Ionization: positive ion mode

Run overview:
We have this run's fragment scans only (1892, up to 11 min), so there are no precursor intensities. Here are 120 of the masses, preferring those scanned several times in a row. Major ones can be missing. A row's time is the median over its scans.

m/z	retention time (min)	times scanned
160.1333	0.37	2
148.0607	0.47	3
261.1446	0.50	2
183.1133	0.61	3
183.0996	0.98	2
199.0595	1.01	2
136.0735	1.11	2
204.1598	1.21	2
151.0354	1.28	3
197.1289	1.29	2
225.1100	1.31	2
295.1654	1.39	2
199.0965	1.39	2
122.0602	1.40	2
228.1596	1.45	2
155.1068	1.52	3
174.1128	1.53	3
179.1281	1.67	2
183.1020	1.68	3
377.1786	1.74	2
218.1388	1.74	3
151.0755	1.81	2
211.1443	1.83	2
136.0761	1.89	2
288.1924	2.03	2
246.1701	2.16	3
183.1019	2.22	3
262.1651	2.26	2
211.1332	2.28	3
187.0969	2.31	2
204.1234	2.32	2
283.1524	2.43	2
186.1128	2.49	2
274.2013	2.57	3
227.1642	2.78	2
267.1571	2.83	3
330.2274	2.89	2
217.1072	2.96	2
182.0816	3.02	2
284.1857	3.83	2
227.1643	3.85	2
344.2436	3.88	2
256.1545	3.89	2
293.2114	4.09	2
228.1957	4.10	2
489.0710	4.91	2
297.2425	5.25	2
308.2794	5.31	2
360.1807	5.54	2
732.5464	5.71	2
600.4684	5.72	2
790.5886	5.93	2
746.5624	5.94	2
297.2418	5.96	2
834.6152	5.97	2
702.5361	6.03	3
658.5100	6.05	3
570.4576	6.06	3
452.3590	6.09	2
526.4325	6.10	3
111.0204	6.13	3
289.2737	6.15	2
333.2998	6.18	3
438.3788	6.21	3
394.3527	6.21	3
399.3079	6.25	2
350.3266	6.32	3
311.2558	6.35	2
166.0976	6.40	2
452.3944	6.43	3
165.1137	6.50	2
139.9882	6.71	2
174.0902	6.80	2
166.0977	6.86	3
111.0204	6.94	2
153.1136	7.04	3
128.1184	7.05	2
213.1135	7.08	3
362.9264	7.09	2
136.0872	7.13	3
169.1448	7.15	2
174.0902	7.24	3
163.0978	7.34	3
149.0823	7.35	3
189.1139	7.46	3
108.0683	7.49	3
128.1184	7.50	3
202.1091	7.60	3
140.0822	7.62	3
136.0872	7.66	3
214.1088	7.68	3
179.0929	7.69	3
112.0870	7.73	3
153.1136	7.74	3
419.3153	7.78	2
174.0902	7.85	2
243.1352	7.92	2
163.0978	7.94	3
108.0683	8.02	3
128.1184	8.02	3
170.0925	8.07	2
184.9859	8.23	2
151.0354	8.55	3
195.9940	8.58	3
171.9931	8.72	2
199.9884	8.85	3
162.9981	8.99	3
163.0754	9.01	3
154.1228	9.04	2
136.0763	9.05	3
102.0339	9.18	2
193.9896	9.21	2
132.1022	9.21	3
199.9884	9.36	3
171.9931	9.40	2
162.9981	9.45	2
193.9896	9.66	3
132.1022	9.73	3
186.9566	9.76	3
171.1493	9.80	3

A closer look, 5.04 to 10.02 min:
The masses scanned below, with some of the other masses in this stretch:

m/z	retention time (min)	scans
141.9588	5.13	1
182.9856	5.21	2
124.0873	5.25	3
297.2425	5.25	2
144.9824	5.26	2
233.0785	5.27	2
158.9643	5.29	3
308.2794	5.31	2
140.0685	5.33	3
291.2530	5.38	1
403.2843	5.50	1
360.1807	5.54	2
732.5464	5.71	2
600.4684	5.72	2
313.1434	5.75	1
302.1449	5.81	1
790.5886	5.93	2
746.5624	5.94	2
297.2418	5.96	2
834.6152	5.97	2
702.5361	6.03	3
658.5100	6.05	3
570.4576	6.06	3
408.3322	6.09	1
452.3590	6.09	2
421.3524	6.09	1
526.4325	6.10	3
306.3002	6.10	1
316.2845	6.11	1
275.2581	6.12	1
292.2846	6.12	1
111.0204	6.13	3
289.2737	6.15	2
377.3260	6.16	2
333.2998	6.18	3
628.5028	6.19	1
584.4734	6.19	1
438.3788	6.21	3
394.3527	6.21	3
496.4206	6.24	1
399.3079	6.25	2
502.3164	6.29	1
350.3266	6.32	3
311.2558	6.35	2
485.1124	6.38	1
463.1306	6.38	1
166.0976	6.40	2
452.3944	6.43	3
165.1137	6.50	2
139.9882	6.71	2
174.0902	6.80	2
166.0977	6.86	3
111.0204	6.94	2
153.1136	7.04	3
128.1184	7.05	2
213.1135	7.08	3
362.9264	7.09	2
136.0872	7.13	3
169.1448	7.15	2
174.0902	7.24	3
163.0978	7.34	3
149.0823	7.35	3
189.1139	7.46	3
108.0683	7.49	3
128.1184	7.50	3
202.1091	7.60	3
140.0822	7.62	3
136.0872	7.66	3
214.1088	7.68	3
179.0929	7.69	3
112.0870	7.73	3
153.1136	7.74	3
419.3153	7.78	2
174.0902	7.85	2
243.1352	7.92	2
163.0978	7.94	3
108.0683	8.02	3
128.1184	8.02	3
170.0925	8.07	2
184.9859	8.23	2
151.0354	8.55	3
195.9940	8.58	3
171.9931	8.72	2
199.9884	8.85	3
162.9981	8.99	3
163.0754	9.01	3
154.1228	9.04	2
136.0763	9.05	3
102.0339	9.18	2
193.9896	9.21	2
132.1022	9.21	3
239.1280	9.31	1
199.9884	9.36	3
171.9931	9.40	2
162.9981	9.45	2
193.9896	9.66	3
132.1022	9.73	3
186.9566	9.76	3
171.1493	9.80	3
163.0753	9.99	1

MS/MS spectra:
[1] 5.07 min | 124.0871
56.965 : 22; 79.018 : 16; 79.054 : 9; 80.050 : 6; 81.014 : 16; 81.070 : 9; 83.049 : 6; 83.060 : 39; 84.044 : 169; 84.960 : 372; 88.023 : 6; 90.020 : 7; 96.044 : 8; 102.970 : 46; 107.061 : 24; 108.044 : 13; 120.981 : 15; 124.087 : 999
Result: Ion formula probably C6H10N3+. The call may need more than this one scan.

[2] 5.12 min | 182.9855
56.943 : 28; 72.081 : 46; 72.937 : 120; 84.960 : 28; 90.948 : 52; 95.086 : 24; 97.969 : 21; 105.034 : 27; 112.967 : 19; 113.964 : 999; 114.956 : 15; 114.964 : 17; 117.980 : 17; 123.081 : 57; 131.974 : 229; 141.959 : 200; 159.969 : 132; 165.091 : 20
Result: Reads as inorganic or metal-containing ion.

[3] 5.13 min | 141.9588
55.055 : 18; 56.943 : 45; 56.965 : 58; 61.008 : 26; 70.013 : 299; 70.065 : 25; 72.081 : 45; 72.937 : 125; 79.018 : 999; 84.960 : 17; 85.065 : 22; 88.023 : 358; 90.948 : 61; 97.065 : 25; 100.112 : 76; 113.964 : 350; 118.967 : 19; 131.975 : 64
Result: Reads as iron adduct ion (FeC3H4NO2+). This scan alone may not settle the call.

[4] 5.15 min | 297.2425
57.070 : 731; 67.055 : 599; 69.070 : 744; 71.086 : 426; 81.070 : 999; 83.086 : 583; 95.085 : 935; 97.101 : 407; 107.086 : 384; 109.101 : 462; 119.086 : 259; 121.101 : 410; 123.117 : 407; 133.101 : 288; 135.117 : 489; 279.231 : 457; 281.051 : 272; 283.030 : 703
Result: Neutral losses: H2O to 279.231. Assigned product ions: 95.085 C7H11+, 81.070 C6H9+, 69.070 C5H9+. A weak lead: FA 18:1;O2, C18H34O4, [M+H-H2O]+.

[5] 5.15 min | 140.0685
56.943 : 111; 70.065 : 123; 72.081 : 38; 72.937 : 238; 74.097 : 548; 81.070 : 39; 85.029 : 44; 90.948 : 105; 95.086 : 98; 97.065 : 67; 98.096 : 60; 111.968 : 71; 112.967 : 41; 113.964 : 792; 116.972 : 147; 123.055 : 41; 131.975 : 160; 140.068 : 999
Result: Ion formula probably C5H11NNaO2+. The call may need more than this one scan. Much of the strong signal is not assigned to this ion.

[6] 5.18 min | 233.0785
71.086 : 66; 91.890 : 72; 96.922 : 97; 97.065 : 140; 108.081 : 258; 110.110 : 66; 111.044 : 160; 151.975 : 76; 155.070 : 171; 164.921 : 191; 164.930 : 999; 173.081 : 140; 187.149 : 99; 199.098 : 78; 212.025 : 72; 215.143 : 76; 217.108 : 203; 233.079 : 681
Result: Reads as inorganic or metal-containing ion. This scan alone may not settle the call.

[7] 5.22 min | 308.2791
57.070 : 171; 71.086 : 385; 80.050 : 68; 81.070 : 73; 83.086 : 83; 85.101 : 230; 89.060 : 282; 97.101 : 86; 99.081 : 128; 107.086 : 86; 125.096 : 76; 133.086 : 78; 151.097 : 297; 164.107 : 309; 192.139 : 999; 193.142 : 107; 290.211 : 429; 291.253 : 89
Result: Fragments: 151.097 C6H15O4+, 85.101 C6H13+, 71.086 C5H11+. Likely formula C16H34O4 ([M+NH4]+, ion C16H38NO4+).

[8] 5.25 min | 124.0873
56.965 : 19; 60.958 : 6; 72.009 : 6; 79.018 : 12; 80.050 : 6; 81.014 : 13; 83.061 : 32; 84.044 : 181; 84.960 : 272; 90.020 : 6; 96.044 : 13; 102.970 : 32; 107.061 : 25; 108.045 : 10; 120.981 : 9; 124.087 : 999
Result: Ion formula probably C6H10N3+. The call may need more than this one scan.

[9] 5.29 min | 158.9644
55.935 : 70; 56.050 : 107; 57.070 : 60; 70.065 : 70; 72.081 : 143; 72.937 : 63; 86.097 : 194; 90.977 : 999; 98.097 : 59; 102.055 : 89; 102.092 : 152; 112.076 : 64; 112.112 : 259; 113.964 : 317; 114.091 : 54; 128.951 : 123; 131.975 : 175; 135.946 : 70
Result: Reads as salt cluster ion. This scan alone may not settle the call.

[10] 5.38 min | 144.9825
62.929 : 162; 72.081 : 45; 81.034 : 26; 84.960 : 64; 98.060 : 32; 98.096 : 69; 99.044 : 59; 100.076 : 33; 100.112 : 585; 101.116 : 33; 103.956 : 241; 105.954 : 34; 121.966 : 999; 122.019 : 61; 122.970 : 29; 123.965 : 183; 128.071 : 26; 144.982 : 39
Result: Reads as inorganic or metal-containing ion. This scan alone may not settle the call.

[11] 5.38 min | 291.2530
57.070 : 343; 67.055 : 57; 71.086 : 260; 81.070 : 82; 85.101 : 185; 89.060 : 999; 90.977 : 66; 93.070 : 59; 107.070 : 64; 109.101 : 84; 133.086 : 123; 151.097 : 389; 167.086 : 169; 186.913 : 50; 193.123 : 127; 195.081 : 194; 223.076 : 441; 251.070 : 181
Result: Comes out with scan 7, and together they fit one molecule, C16H34O4, as [M+NH4]+ there and [M+H]+ here. That would make the ion C16H35O4+.
Possible structures for C16H34O4 [M+H]+ (probability):
2-[2-(2-decoxyethoxy)ethoxy]ethanol, CCCCCCCCCCOCCOCCOCCO: 38%
2-[2-[2-(3-methylnonoxy)ethoxy]ethoxy]ethanol, CCCCCCC(C)CCOCCOCCOCCO: 3%
none of these: 59%

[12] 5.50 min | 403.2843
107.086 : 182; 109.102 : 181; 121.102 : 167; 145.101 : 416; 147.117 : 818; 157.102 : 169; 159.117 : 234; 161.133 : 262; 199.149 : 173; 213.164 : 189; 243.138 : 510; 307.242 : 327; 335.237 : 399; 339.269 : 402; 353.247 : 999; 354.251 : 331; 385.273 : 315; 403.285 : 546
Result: Peaks explained: 353.247 C24H33O2+, 147.117 C11H15+. Composition C25H39O4+; not identified further. Likely class: Steroids and steroid derivatives.
Possible structures (probability):
COC(=O)CCC(C)C1CCC2C3CCC4CC(O)CCC4(C)C3=CC(=O)C12C as [M+H]+: 23%
COC(=O)CCC(C)C1CCC2C3C(O)CC4CC(O)CCC4(C)C3CC(=O)C12C as [M+H-H2O]+: 6%
none of these: 71%

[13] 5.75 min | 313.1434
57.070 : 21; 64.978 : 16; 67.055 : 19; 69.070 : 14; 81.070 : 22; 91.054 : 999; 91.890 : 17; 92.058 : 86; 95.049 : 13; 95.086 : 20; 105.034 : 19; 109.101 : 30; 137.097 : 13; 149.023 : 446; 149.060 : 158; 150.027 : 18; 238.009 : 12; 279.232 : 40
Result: Assigned product ions: 149.060 C9H9O2+, 149.023 C8H5O3+, 91.054 C7H7+. Benzyl butyl phthalate, CCCCOC(=O)c1ccccc1C(=O)OCc1ccccc1 or a close isomer (C19H20O4, [M+H]+). Likely class: Benzene and substituted derivatives.

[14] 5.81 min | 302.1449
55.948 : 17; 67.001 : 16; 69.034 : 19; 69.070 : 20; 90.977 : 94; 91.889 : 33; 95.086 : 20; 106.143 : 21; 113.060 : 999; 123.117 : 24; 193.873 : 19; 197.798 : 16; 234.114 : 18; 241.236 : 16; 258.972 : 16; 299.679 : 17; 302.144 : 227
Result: Formula candidates: C10H24NO9+ 0.69.

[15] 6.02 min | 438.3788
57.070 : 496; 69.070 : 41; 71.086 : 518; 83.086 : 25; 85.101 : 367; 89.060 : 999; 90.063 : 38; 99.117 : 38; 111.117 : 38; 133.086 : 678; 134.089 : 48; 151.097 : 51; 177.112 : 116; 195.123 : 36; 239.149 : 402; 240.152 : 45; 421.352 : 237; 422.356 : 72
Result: Peaks explained: 239.149 C10H23O6+, 85.101 C6H13+, 71.086 C5H11+, 57.070 C4H9+. Likely formula C23H48O6 ([M+NH4]+, ion C23H52NO6+). Likely class: Organooxygen compounds.

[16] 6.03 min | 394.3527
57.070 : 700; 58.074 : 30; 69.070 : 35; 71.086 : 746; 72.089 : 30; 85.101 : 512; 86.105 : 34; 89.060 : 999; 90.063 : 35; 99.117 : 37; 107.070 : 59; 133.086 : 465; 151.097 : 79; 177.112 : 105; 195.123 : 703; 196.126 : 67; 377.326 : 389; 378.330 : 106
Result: Assigned product ions: 195.123 C8H19O5+, 71.086 C5H11+, 57.070 C4H9+. Likely formula C21H44O5 ([M+NH4]+, ion C21H48NO5+). Likely class: Organooxygen compounds.

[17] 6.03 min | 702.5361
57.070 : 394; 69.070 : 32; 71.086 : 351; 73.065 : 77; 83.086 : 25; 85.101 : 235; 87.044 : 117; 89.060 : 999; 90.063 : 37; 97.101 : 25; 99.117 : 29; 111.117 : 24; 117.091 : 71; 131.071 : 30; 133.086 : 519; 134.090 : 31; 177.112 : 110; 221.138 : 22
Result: Peaks explained: 133.086 C6H13O3+, 89.060 C4H9O2+, 71.086 C5H11+, 57.070 C4H9+. Likely formula C35H72O12 ([M+NH4]+, ion C35H76NO12+). Likely class: Organooxygen compounds.

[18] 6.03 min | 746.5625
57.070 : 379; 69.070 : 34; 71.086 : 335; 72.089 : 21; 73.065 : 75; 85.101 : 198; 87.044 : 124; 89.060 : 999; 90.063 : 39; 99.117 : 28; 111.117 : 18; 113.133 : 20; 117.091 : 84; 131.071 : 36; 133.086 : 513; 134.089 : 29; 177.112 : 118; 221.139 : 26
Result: Assigned ions: 133.086 C6H13O3+, 89.060 C4H9O2+. Likely formula C37H76O13 ([M+NH4]+, ion C37H80NO13+). Likely class: Organooxygen compounds.

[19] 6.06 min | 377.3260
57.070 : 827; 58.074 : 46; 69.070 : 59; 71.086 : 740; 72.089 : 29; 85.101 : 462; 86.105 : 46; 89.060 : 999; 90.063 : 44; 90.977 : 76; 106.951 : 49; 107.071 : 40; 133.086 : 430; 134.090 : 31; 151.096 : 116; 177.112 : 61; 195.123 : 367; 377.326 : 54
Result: Appears at about the same time as scan 16, and the two masses fit one molecule, C21H44O5, as [M+NH4]+ there and [M+H]+ here. So this ion is probably C21H45O5+.

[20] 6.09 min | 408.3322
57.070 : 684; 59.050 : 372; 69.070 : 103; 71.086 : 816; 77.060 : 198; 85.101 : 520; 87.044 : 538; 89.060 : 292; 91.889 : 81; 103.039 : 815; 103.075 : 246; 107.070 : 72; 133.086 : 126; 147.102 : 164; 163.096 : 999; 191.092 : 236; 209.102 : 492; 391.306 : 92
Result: Assigned product ions: 163.096 C7H15O4+, 103.039 C4H7O3+, 87.044 C4H7O2+, 85.101 C6H13+, 71.086 C5H11+, 57.070 C4H9+. Likely formula C21H42O6 ([M+NH4]+, ion C21H46NO6+). Likely class: Carboxylic acids and derivatives.

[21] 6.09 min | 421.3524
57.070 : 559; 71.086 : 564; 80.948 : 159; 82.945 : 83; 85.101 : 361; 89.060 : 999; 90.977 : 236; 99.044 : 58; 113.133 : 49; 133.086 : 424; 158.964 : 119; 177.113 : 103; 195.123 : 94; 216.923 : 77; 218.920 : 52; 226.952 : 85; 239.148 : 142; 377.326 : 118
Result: Assigned product ions: 85.101 C6H13+, 71.086 C5H11+, 57.070 C4H9+. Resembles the [M+H]+ spectrum of Laureth-5 (CCCCCCCCCCCCOCCOCCOCCOCCOCCO, m/z 407.3367); the precursor differs by +CH2. So [M+H]+ of C23H48O6. Treat the relationship as a lead only.

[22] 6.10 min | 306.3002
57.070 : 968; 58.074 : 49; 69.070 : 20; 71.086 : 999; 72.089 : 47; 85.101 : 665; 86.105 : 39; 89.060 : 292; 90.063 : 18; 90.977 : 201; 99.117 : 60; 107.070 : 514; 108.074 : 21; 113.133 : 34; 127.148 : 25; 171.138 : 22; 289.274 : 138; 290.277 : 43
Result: Peaks explained: 107.070 C4H11O3+, 85.101 C6H13+, 71.086 C5H11+, 57.070 C4H9+. Likely formula C17H36O3 ([M+NH4]+, ion C17H40NO3+). Likely class: Organooxygen compounds.
Possible structures for C17H36O3 [M+NH4]+ (probability):
2-(2-tridecoxyethoxy)ethanol, CCCCCCCCCCCCCOCCOCCO: 16%
none of these: 84%

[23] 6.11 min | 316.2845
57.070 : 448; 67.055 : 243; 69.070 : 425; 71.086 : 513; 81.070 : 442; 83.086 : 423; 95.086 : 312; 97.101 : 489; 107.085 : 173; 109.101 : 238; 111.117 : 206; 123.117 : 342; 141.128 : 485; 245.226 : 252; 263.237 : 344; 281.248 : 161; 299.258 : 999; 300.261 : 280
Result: Peaks explained: 299.258 C18H35O3+, 97.101 C7H13+, 71.086 C5H11+, 57.070 C4H9+. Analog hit: Neodihydroprotolichesterinic acid | CC1C(=O)OC(CCCCCCCCCC(C)(C)C)C1C(=O)O | [M+NH4]+ | delta -27.9949 | -CO. So [M+NH4]+ of C18H34O3. The link is tentative.

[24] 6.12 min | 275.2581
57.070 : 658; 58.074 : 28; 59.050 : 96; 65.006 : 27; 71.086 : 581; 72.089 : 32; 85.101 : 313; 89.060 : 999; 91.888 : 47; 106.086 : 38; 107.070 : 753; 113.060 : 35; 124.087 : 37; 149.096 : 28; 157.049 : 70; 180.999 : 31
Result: Peaks explained: 107.070 C4H11O3+, 57.070 C4H9+. Composition C16H35O3+; not identified further. Likely class: Organooxygen compounds.

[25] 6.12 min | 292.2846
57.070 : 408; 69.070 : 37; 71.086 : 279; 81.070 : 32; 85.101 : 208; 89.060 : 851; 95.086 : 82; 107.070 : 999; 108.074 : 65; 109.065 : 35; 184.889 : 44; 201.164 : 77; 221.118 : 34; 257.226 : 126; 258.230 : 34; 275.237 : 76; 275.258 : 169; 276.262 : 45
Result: Neutral losses: NH3 to 275.258. Fragment formulas: 107.070 C4H11O3+, 57.070 C4H9+. [M+NH4]+ of C16H34O3; probably 2-(2-dodecoxyethoxy)ethanol, CCCCCCCCCCCCOCCOCCO or a near isomer. Likely class: Organooxygen compounds.

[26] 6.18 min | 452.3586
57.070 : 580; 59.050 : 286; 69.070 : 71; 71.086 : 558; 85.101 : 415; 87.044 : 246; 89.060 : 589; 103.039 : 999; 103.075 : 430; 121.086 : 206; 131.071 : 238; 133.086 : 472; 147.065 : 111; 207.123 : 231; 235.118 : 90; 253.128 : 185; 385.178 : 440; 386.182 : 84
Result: Peaks explained: 103.039 C4H7O3+, 89.060 C4H9O2+. Likely formula C23H46O7 ([M+NH4]+, ion C23H50NO7+). Likely class: Carboxylic acids and derivatives.

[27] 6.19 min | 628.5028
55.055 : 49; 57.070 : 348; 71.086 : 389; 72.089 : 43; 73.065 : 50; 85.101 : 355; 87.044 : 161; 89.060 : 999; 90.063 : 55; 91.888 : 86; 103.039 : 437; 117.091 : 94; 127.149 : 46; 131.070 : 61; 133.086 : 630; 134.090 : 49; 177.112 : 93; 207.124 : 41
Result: Assigned ions: 133.086 C6H13O3+, 89.060 C4H9O2+. Likely formula C32H66O10 ([M+NH4]+, ion C32H70NO10+). Likely class: Organooxygen compounds.
Possible structures for C32H66O10 [M+NH4]+ (probability):
CCCCCCCCCCCCCCOCCOCCOCCOCCOCCOCCOCCOCCOCCO: 50%
none of these: 50%

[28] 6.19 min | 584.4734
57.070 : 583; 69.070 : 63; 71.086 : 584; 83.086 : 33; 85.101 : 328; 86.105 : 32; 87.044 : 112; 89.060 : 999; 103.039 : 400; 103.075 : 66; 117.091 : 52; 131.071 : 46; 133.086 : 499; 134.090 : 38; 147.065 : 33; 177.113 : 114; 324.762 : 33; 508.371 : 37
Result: Peaks explained: 89.060 C4H9O2+, 71.086 C5H11+. Likely formula C30H62O9 ([M+NH4]+, ion C30H66NO9+). Likely class: Organooxygen compounds.
Possible structures for C30H62O9 [M+NH4]+ (probability):
CCCCCCCCCCCCCCOCCOCCOCCOCCOCCOCCOCCOCCO: 50%
none of these: 50%

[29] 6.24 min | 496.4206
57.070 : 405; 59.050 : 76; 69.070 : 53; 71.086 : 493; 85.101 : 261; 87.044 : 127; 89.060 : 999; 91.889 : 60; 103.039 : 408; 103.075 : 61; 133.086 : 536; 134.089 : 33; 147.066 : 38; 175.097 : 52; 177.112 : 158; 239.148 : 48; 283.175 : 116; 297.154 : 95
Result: Assigned ions: 103.039 C4H7O3+, 71.086 C5H11+, 57.070 C4H9+. Likely formula C26H54O7 ([M+NH4]+, ion C26H58NO7+). Likely class: Organooxygen compounds.
Possible structures for C26H54O7 [M+NH4]+ (probability):
3,6,9,12,15,18-Hexaoxadotriacontan-1-ol, CCCCCCCCCCCCCCOCCOCCOCCOCCOCCOCCO: 48%
none of these: 52%

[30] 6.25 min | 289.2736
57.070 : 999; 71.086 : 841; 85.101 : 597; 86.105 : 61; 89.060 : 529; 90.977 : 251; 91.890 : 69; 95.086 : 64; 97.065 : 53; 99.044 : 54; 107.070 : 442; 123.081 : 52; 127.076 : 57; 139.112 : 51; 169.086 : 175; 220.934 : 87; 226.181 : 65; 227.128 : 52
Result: Elutes with scan 22, and the two masses fit one molecule, C17H36O3, as [M+NH4]+ there and [M+H]+ here. The ion is then C17H37O3+.
Possible structures for C17H36O3 [M+H]+ (probability):
2-(2-tridecoxyethoxy)ethanol, CCCCCCCCCCCCCOCCOCCO: 27%
none of these: 73%

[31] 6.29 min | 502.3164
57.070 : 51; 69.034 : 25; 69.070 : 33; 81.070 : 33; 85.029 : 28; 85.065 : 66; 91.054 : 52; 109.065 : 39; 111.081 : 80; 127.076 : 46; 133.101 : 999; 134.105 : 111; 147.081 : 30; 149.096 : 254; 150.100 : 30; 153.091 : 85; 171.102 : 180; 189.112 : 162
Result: Fragment formulas: 149.096 C10H13O+, 133.101 C10H13+. Level 3: C29H40O6 | [M+NH4]+ | CCCc1ccc(C2OC(C(O)CO)C3OC(c4ccc(CCC)cc4)OC(CCC)C3O2)cc1 or isomer. Compound class: Benzenoids / Benzene and substituted derivatives.

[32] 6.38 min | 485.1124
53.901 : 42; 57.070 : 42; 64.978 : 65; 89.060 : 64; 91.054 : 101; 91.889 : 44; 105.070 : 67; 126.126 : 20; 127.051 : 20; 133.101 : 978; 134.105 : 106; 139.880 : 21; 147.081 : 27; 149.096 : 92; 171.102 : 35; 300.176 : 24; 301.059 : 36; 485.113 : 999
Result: Composition C23H21F3N2NaO3S+; not identified further. This ion alone may not settle the call.

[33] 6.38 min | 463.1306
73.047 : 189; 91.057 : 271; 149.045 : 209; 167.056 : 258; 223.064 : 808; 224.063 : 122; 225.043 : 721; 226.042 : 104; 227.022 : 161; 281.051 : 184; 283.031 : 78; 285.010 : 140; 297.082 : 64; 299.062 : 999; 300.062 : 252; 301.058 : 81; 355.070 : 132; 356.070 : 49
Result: Fragment formulas: 355.070 C19H10F3N2O2+, 297.082 C20H10FN2+, 91.057 C4H11S+. [M+H-2H2O]+ of C23H25F3N2O5S; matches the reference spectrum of CC1CN(c2ccc(OC(F)(F)F)cc2)CC(C)N1S(=O)(=O)c1cccc2c1CC(C(=O)O)C2.

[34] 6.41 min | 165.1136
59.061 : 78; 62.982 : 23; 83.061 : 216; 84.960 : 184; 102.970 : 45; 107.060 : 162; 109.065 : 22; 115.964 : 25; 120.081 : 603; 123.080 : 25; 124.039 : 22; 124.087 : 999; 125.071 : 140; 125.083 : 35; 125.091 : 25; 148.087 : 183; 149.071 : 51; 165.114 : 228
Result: Composition C8H13N4+; not identified further.

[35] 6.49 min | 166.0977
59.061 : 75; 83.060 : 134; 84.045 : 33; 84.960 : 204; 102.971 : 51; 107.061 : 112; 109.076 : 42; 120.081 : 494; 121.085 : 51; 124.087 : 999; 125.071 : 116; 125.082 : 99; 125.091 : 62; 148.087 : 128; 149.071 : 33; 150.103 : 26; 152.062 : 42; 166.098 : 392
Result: Fragments: 124.087 C6H10N3+, 83.060 C4H7N2+. Likely formula C8H11N3O ([M+H]+, ion C8H12N3O+).
Possible structures for C8H11N3O [M+H]+ (probability):
N-(4,6-dimethylpyrimidin-2-yl)acetamide, CC(=O)Nc1nc(C)cc(C)n1: 10%
none of these: 90%

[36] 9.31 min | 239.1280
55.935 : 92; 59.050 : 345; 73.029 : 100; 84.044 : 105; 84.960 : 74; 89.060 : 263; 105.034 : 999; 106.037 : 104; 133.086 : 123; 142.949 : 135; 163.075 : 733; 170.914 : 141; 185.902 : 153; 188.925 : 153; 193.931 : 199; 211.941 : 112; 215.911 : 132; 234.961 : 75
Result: Ion formula probably C13H19O4+. The call may need more than this one scan.

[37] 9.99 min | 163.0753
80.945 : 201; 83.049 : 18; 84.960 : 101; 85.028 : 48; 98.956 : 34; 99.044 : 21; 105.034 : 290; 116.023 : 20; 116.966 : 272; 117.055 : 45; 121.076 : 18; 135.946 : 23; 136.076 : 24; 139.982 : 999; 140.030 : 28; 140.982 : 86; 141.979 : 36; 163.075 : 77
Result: Ion formula probably C10H11O2+. The call may need more than this one scan. Much of the strong signal is not assigned to this ion.

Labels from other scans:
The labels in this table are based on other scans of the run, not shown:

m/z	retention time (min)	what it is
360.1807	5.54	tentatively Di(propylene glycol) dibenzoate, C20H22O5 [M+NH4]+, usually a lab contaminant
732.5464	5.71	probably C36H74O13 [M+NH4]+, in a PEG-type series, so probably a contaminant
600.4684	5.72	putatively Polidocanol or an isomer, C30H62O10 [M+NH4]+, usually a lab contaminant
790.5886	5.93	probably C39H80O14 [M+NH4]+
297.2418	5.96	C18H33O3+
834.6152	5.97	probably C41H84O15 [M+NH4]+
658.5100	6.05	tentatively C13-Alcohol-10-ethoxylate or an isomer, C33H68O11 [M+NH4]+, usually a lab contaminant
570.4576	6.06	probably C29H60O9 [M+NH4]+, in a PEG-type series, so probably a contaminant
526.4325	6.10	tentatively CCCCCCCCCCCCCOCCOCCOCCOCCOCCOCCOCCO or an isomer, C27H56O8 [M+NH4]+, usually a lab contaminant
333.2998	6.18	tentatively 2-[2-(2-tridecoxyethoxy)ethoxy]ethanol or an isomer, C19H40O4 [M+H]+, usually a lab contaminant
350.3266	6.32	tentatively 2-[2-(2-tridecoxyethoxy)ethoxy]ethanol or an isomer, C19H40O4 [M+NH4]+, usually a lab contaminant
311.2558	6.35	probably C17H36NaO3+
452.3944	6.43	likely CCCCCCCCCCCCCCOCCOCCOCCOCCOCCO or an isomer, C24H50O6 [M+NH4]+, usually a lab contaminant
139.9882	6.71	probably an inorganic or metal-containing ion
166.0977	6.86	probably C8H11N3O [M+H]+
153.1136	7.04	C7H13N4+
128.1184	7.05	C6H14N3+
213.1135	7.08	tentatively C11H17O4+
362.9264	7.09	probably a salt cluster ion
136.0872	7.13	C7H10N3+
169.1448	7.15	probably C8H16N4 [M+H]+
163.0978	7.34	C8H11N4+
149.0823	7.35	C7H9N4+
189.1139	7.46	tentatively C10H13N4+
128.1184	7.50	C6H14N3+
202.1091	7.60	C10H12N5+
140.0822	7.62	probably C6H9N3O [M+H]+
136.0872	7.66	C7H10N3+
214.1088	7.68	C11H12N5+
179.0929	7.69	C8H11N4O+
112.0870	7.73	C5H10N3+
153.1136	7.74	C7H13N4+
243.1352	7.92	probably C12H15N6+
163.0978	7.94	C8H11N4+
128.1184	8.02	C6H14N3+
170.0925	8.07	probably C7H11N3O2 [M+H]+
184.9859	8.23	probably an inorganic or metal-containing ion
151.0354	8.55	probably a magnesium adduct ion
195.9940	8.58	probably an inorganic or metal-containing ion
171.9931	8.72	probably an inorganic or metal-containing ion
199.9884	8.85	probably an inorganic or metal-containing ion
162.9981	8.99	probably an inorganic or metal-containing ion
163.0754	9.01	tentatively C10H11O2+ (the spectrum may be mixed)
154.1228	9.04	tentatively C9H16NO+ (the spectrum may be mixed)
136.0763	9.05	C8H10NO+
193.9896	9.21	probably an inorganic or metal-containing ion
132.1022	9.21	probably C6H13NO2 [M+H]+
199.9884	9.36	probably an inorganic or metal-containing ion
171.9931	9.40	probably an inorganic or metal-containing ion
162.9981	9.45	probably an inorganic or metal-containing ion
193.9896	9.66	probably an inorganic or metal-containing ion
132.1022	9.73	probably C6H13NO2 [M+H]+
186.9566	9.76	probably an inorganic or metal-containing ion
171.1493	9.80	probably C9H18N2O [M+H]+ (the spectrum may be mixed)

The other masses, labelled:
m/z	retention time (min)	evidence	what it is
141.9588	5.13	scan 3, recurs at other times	probably an iron adduct ion (perhaps background, or a peak's tail)
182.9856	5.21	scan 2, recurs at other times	probably an inorganic or metal-containing ion (perhaps background, or a peak's tail)
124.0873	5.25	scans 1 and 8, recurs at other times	tentatively C6H10N3+ (perhaps background, or a peak's tail)
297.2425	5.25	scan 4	tentatively FA 18:1;O2, C18H34O4 [M+H-H2O]+
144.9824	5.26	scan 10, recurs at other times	probably an inorganic or metal-containing ion (perhaps background, or a peak's tail)
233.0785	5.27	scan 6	probably an inorganic or metal-containing ion
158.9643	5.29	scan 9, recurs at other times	probably a salt cluster ion (perhaps background, or a peak's tail)
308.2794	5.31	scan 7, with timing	probably [M+NH4]+ of the molecule that gives 291.2530 (C16H34O4)
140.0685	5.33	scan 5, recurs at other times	tentatively C5H11NNaO2+ (the spectrum may be mixed) (perhaps background, or a peak's tail)
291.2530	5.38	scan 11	probably C16H34O4 [M+H]+
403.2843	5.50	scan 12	C25H39O4+
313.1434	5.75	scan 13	Benzyl butyl phthalate or an isomer, C19H20O4 [M+H]+, usually a lab contaminant
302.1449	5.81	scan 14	unknown
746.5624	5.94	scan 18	probably C37H76O13 [M+NH4]+
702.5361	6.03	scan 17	probably C35H72O12 [M+NH4]+
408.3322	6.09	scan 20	probably C21H42O6 [M+NH4]+, in a PEG-type series, so probably a contaminant
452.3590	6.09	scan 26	probably C23H46O7 [M+NH4]+, in a PEG-type series, so probably a contaminant
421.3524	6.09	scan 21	probably C23H48O6 [M+H]+
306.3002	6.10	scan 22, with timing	probably [M+NH4]+ of the molecule that gives 289.2737 (C17H36O3)
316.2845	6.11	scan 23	probably C18H34O3 [M+NH4]+
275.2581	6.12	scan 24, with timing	probably [M+H]+ of the molecule that gives 292.2846 (likely 2-(2-dodecoxyethoxy)ethanol or an isomer), usually a lab contaminant
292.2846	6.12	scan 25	likely 2-(2-dodecoxyethoxy)ethanol or an isomer, C16H34O3 [M+NH4]+, usually a lab contaminant
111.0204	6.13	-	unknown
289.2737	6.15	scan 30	probably C17H36O3 [M+H]+
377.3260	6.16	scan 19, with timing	probably [M+H]+ of the molecule that gives 394.3527 (C21H44O5), in a PEG-type series, so probably a contaminant
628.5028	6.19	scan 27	probably C32H66O10 [M+NH4]+
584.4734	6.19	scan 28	probably C30H62O9 [M+NH4]+
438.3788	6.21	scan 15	probably C23H48O6 [M+NH4]+, in a PEG-type series, so probably a contaminant
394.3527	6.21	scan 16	probably C21H44O5 [M+NH4]+, in a PEG-type series, so probably a contaminant
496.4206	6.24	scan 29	probably C26H54O7 [M+NH4]+
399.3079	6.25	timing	probably [M+Na]+ of the molecule that gives 394.3527 (C21H44O5), in a PEG-type series, so probably a contaminant
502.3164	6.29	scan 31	tentatively CCCc1ccc(C2OC(C(O)CO)C3OC(c4ccc(CCC)cc4)OC(CCC)C3O2)cc1 or an isomer, C29H40O6 [M+NH4]+
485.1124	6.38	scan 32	probably C23H21F3N2NaO3S+
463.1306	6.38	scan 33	putatively CC1CN(c2ccc(OC(F)(F)F)cc2)CC(C)N1S(=O)(=O)c1cccc2c1CC(C(=O)O)C2, C23H25F3N2O5S [M+H-2H2O]+
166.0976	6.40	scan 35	probably C8H11N3O [M+H]+
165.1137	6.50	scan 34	C8H13N4+
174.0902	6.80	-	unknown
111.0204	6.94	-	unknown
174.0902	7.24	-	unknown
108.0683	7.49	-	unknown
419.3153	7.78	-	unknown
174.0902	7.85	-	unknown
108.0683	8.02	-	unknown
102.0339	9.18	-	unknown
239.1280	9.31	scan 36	tentatively C13H19O4+
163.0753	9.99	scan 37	tentatively C10H11O2+ (the spectrum may be mixed)

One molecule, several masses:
- At 5.38 min, 2 masses probably come from one molecule, C16H34O4: 291.2530 [M+H]+ and 308.2794 [M+NH4]+.
- At 6.12 min, 2 masses probably come from one molecule, likely 2-(2-dodecoxyethoxy)ethanol or an isomer (C16H34O3), usually a lab contaminant: 292.2846 [M+NH4]+ and 275.2581 [M+H]+.
- At 6.15 min, 2 masses probably come from one molecule, C17H36O3: 289.2737 [M+H]+ and 306.3002 [M+NH4]+.
- At 6.21 min, 3 masses probably come from one molecule, C21H44O5, in a PEG-type series, so probably a contaminant: 394.3527 [M+NH4]+, 377.3260 [M+H]+ and 399.3079 [M+Na]+.